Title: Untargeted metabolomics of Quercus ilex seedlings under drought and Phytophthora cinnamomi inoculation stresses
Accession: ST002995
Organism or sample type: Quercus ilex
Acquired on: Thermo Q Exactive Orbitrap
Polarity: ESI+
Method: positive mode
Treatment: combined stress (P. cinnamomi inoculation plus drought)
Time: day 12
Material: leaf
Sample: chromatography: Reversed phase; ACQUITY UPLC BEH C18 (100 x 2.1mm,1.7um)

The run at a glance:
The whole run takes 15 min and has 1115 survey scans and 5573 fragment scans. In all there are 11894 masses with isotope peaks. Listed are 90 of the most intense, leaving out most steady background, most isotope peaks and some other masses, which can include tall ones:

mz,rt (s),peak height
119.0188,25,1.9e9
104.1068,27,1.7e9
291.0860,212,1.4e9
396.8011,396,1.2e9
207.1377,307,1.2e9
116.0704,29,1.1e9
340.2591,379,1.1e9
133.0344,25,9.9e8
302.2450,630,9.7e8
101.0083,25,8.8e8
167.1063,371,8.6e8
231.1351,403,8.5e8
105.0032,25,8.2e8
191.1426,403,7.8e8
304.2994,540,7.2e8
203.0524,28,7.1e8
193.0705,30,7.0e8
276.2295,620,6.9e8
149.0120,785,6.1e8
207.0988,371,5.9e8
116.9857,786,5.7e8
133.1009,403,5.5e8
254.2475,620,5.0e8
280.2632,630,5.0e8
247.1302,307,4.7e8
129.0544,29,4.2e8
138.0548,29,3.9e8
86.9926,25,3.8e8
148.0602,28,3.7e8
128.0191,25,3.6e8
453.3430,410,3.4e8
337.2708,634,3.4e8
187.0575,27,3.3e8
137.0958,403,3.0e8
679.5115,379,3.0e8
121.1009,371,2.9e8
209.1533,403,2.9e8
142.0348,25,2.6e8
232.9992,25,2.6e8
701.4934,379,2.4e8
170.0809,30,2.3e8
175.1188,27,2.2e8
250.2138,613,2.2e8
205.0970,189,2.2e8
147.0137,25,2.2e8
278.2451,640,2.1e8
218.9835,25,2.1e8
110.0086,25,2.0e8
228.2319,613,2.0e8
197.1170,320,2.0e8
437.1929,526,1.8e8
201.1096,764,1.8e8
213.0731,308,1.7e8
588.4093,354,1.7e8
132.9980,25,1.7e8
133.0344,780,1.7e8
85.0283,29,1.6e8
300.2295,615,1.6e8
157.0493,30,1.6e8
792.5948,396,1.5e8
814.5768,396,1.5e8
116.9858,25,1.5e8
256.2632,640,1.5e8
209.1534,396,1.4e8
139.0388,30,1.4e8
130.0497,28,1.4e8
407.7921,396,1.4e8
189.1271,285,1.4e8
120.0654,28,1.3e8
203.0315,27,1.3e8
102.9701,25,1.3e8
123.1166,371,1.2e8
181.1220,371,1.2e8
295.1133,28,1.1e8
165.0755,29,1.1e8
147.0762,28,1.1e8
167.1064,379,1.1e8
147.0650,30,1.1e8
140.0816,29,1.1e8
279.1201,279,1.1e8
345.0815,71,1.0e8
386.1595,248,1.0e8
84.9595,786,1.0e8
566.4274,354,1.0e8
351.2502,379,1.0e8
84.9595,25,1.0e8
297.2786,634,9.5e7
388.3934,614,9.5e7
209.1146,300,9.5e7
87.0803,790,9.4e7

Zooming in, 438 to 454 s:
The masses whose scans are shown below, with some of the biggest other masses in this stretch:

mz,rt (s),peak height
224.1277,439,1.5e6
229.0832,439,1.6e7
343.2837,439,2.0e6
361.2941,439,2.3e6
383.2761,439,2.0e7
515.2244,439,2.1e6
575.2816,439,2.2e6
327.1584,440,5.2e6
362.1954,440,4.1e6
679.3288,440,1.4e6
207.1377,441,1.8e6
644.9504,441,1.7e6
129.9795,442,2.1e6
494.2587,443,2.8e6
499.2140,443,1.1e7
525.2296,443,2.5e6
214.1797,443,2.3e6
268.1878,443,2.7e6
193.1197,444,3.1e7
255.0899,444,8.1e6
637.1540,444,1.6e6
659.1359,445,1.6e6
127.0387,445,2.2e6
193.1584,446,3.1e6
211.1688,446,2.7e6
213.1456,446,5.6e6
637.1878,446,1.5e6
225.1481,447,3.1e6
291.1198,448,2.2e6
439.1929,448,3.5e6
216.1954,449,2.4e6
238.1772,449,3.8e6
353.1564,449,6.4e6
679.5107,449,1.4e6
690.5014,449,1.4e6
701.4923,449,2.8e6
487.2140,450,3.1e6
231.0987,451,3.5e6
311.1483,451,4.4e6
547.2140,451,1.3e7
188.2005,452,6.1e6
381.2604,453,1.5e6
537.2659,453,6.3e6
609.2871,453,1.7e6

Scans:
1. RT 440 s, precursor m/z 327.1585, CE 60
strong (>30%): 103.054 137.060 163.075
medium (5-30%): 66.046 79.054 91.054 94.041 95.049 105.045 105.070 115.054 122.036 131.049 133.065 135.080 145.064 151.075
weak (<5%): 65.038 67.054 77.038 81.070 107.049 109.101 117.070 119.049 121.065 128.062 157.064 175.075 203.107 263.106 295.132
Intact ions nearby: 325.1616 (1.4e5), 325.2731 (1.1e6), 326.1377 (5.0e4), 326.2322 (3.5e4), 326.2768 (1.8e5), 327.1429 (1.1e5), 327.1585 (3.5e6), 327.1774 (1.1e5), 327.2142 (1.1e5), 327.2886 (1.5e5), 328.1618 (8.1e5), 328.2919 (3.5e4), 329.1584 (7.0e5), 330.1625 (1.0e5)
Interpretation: Ion formula C20H23O4+; adduct and structure open.

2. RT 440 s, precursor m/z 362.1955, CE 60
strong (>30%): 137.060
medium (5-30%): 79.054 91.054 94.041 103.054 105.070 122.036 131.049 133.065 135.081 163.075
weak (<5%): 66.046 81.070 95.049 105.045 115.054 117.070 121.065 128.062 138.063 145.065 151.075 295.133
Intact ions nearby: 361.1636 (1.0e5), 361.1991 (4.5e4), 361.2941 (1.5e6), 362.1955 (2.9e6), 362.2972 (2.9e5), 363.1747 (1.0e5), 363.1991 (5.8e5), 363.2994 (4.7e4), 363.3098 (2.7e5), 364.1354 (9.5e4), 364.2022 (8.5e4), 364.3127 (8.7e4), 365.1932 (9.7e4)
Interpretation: Fragment formulas: 163.075 C10H11O2+, 137.060 C8H9O2+, 103.054 C8H7+. Ion formula C20H28NO5+; adduct and structure open.

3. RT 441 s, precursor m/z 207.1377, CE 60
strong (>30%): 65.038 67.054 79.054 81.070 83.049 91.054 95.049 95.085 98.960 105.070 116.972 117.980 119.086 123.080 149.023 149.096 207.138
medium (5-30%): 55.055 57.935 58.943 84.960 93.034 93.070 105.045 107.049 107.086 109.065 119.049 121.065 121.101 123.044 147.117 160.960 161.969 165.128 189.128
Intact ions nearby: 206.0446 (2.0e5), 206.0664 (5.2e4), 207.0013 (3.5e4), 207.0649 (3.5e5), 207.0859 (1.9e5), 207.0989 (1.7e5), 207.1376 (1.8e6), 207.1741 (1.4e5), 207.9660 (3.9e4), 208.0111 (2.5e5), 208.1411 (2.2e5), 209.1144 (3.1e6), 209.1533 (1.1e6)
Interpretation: Assigned ions: 105.070 C8H9+, 95.085 C7H11+, 91.054 C7H7+, 67.054 C5H7+. Ion formula C13H19O2+; adduct and structure open.

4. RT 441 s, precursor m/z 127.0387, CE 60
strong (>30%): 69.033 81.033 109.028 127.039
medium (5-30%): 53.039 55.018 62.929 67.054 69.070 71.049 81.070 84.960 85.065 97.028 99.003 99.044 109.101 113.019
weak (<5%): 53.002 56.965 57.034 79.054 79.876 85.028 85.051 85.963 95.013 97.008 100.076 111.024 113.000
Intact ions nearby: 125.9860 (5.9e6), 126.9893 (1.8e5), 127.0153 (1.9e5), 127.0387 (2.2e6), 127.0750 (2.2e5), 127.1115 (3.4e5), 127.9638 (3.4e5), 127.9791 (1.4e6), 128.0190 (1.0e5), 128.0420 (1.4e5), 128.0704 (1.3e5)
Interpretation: Peaks explained: 109.028 C6H5O2+, 81.033 C5H5O+. Ion formula C6H7O3+; adduct and structure open. May be an in-source fragment.

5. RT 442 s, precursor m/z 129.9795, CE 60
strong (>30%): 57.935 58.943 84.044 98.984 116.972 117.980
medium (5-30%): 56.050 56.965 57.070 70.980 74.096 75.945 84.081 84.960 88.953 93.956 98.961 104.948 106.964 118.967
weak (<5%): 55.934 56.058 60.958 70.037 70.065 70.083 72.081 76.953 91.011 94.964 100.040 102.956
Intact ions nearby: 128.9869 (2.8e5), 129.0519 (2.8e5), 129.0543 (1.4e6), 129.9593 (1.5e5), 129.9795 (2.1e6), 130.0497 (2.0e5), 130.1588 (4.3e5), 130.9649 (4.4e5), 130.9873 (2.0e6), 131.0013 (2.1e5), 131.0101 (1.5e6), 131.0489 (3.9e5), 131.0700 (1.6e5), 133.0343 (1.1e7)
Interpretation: Reads as inorganic or metal-containing ion.

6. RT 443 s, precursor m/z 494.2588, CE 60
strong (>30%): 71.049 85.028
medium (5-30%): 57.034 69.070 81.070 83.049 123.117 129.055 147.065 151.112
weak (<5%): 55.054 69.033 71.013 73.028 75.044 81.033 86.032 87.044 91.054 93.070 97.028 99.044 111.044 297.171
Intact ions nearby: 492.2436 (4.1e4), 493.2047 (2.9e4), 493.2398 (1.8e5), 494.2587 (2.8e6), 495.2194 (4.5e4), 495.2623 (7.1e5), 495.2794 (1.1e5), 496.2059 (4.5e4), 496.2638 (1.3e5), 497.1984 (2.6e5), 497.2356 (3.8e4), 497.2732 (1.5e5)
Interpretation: Fragment formulas: 129.055 C6H9O3+, 85.028 C4H5O2+, 71.049 C4H7O+. Tentatively CC(C)=CCCC(C)=CC(=O)OC1OC(COC2OC(C)C(O)C(O)C2O)C(O)C(O)C1O or a related isomer (C22H36O11, [M+NH4]+).
Candidates for C22H36O11 [M+NH4]+, with the chance of each: CC(C)=CCCC(C)=CC(=O)OC1OC(COC2OC(C)C(O)C(O)C2O)C(O)C(O)C1O 0.22; not listed 0.78

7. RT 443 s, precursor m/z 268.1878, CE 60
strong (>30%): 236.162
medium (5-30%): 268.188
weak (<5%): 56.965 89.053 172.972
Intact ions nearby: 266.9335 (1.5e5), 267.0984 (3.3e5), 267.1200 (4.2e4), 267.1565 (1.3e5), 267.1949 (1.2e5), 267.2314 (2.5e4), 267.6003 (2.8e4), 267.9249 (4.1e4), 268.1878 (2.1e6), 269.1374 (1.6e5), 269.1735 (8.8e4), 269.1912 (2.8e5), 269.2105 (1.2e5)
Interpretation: Precursor loses CH4O to 236.162. Tentative composition C13H27NNaO3+.

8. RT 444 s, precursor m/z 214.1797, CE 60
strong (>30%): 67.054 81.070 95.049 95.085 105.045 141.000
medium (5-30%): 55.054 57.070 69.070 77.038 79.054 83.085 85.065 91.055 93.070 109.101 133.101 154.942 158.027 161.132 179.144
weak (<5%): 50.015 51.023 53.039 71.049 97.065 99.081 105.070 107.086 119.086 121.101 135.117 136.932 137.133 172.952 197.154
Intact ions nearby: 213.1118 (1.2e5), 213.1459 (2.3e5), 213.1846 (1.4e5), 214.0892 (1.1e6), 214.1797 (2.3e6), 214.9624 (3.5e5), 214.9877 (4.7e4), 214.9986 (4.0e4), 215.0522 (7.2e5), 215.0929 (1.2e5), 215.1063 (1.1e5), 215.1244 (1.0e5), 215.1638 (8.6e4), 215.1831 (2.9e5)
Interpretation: Fragments: 95.085 C7H11+, 95.049 C6H7O+. Ion formula C12H24NO2+; adduct and structure open.

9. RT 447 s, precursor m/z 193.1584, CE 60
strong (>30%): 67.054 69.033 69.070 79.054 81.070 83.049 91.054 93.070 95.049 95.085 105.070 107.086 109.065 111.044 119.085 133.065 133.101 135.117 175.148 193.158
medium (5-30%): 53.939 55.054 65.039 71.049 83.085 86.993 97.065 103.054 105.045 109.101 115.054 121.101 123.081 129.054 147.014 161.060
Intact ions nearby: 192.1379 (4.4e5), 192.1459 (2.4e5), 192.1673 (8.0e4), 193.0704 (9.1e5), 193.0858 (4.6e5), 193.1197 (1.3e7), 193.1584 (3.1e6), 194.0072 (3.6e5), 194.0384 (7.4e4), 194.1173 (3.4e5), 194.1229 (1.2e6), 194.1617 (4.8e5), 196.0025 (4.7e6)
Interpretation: Precursor loses H2O to 175.148. Assigned ions: 135.117 C10H15+, 133.101 C10H13+, 105.070 C8H9+, 95.049 C6H7O+. Likely formula C13H20O ([M+H]+, ion C13H21O+). The spectrum may be mixed.
Candidates for C13H20O [M+H]+, with the chance of each: pseudoionone, CC(=O)C=CC=C(C)CCC=C(C)C 0.40; Ionone, CC(=O)C=CC1C(C)=CCCC1(C)C 0.07; 11-methyldodeca-3,5,7-trien-2-one, CC(=O)C=CC=CC=CCCC(C)C 0.04; not listed 0.49

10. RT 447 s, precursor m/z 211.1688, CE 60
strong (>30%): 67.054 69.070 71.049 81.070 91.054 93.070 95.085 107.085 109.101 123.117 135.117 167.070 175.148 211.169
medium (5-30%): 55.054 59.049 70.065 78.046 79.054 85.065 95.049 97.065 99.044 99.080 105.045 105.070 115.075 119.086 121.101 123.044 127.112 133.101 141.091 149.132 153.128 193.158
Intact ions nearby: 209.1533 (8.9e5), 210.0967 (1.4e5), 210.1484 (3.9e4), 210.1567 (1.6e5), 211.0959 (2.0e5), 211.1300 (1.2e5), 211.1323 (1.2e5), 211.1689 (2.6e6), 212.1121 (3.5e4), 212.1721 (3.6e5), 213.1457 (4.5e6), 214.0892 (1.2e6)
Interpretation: Fragments: 135.117 C10H15+, 109.101 C8H13+, 107.085 C8H11+, 69.070 C5H9+. Likely formula C13H22O2 ([M+H]+, ion C13H23O2+).

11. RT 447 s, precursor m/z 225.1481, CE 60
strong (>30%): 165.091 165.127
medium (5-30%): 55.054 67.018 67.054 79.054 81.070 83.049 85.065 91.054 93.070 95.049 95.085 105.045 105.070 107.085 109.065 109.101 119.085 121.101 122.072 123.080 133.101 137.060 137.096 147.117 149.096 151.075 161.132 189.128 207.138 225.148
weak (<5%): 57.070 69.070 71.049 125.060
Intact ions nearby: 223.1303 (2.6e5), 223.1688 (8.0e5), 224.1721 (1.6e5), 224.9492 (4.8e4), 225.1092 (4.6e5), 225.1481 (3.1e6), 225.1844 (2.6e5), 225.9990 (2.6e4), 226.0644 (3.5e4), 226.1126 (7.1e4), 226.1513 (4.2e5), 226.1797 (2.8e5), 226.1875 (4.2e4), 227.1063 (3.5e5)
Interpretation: Assigned ions: 207.138 C13H19O2+, 165.127 C11H17O+, 165.091 C10H13O2+, 137.096 C9H13O+, 119.085 C9H11+, 91.054 C7H7+. Ion formula C13H21O3+; adduct and structure open.

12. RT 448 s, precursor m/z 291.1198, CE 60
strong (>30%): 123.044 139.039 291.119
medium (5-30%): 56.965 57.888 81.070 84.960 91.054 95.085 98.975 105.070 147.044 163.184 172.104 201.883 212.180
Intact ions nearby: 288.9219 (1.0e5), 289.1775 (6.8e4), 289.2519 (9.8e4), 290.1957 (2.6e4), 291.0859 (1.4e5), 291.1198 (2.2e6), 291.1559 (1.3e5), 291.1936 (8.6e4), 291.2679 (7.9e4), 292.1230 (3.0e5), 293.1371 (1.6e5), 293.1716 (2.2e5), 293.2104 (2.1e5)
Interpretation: Tentative composition C14H20NaO5+. The call may need more than this one scan.

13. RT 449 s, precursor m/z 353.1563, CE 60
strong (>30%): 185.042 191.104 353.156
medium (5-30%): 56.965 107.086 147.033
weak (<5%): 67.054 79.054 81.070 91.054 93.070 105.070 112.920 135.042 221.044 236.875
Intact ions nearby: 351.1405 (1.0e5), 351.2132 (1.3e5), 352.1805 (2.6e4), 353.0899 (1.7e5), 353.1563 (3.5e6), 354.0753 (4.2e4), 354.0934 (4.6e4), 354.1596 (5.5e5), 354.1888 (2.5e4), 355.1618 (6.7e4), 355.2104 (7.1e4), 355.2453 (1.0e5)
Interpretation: Fragments: 191.104 C10H16NaO2+, 185.042 C6H10NaO5+, 107.086 C8H11+, 93.070 C7H9+. Likely formula C16H26O7 ([M+Na]+, ion C16H26NaO7+).

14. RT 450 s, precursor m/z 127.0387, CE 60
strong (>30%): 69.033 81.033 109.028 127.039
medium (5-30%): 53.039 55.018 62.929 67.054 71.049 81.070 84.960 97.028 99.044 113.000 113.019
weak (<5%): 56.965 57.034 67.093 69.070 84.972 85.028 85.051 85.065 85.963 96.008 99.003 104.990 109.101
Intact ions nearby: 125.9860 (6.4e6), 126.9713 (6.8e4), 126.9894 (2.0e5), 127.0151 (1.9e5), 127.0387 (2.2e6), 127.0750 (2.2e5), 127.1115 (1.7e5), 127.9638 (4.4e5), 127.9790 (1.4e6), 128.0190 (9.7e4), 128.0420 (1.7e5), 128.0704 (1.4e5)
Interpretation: Assigned product ions: 109.028 C6H5O2+, 97.028 C5H5O2+, 81.033 C5H5O+, 69.033 C4H5O+, 55.018 C3H3O+, 53.039 C4H5+. Ion formula C6H7O3+; adduct and structure open. Class: Organooxygen compounds.

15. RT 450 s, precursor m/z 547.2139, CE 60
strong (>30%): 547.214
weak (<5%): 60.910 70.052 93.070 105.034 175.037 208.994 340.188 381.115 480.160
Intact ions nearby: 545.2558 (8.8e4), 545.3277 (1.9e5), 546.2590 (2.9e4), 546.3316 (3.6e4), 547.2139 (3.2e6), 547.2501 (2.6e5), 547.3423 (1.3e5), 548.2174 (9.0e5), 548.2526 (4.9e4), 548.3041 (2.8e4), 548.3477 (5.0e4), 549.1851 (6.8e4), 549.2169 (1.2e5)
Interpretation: Fragment formulas: 381.115 C16H22NaO9+, 175.037 C8H8NaO3+. Tentative composition C26H36NaO11+.

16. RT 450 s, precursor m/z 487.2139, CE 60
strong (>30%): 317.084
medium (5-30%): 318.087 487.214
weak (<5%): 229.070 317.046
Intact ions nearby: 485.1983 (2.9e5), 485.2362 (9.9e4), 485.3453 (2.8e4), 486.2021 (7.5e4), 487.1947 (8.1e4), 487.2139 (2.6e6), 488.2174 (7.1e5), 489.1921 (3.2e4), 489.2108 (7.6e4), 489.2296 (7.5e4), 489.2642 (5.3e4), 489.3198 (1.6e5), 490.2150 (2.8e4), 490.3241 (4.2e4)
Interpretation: Likely formula C21H36O11 ([M+Na]+, ion C21H36NaO11+).

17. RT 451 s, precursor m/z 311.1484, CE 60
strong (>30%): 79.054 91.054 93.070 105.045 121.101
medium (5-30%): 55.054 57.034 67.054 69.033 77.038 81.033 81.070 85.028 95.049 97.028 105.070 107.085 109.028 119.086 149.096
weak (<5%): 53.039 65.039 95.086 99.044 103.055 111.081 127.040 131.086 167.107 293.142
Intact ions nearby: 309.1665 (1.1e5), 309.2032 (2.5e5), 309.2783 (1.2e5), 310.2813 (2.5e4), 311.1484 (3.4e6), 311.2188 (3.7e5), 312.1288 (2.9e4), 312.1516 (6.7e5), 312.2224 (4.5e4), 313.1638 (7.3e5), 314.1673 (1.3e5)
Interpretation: Ion formula C16H23O6+; adduct and structure open.

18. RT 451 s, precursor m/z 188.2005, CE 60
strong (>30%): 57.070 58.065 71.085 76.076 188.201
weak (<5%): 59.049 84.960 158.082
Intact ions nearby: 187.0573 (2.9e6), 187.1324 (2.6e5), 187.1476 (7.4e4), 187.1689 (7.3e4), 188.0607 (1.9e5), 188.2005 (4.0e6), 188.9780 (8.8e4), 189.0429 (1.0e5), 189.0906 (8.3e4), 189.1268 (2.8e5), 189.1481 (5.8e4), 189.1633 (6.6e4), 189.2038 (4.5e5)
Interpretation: Fragments: 76.076 C3H10NO+, 58.065 C3H8N+. Likely formula C11H25NO ([M+H]+, ion C11H26NO+).

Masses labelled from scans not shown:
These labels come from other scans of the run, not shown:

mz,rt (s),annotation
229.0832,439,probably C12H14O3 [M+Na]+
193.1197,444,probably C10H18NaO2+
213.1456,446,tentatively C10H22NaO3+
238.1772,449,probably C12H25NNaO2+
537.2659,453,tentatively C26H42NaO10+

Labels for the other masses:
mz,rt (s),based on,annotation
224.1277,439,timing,probably [M+NH4]+ of the molecule that gives 229.0832 (C12H14O3)
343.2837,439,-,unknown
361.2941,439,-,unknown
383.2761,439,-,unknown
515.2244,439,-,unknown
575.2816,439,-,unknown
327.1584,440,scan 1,C20H23O4+
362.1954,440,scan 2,C20H28NO5+
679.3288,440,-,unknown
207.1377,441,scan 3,C13H19O2+
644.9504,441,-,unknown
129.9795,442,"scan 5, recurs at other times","probably an inorganic or metal-containing ion (perhaps background, or a peak's tail)"
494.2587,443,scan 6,"tentatively CC(C)=CCCC(C)=CC(=O)OC1OC(COC2OC(C)C(O)C(O)C2O)C(O)C(O)C1O or an isomer, C22H36O11 [M+NH4]+"
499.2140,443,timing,probably [M+Na]+ of the molecule that gives 494.2587 (C22H36O11)
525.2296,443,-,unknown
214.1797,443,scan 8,C12H24NO2+
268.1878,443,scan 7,tentatively C13H27NNaO3+
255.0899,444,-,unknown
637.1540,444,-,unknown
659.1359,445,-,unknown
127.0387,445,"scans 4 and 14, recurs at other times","C6H7O3+ (perhaps background, or a peak's tail)"
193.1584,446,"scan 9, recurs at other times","probably C13H20O [M+H]+ (the spectrum may be mixed) (perhaps background, or a peak's tail)"
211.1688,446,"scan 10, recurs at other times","probably C13H22O2 [M+H]+ (perhaps background, or a peak's tail)"
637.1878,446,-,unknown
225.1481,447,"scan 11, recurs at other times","C13H21O3+ (perhaps background, or a peak's tail)"
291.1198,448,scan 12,tentatively C14H20NaO5+
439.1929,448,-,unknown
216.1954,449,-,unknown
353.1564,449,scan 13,probably C16H26O7 [M+Na]+
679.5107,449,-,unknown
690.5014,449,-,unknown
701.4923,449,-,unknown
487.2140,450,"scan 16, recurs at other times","probably C21H36O11 [M+Na]+ (perhaps background, or a peak's tail)"
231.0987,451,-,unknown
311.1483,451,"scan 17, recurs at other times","C16H23O6+ (perhaps background, or a peak's tail)"
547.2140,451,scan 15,tentatively C26H36NaO11+
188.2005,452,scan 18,probably C11H25NO [M+H]+
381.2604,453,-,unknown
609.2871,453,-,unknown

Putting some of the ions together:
- At 439 s, 2 masses probably come from one molecule, C12H14O3: 229.0832 [M+Na]+ and 224.1277 [M+NH4]+.
- At 443 s, 2 masses probably come from one molecule, tentatively CC(C)=CCCC(C)=CC(=O)OC1OC(COC2OC(C)C(O)C(O)C2O)C(O)C(O)C1O or an isomer (C22H36O11): 494.2587 [M+NH4]+ and 499.2140 [M+Na]+.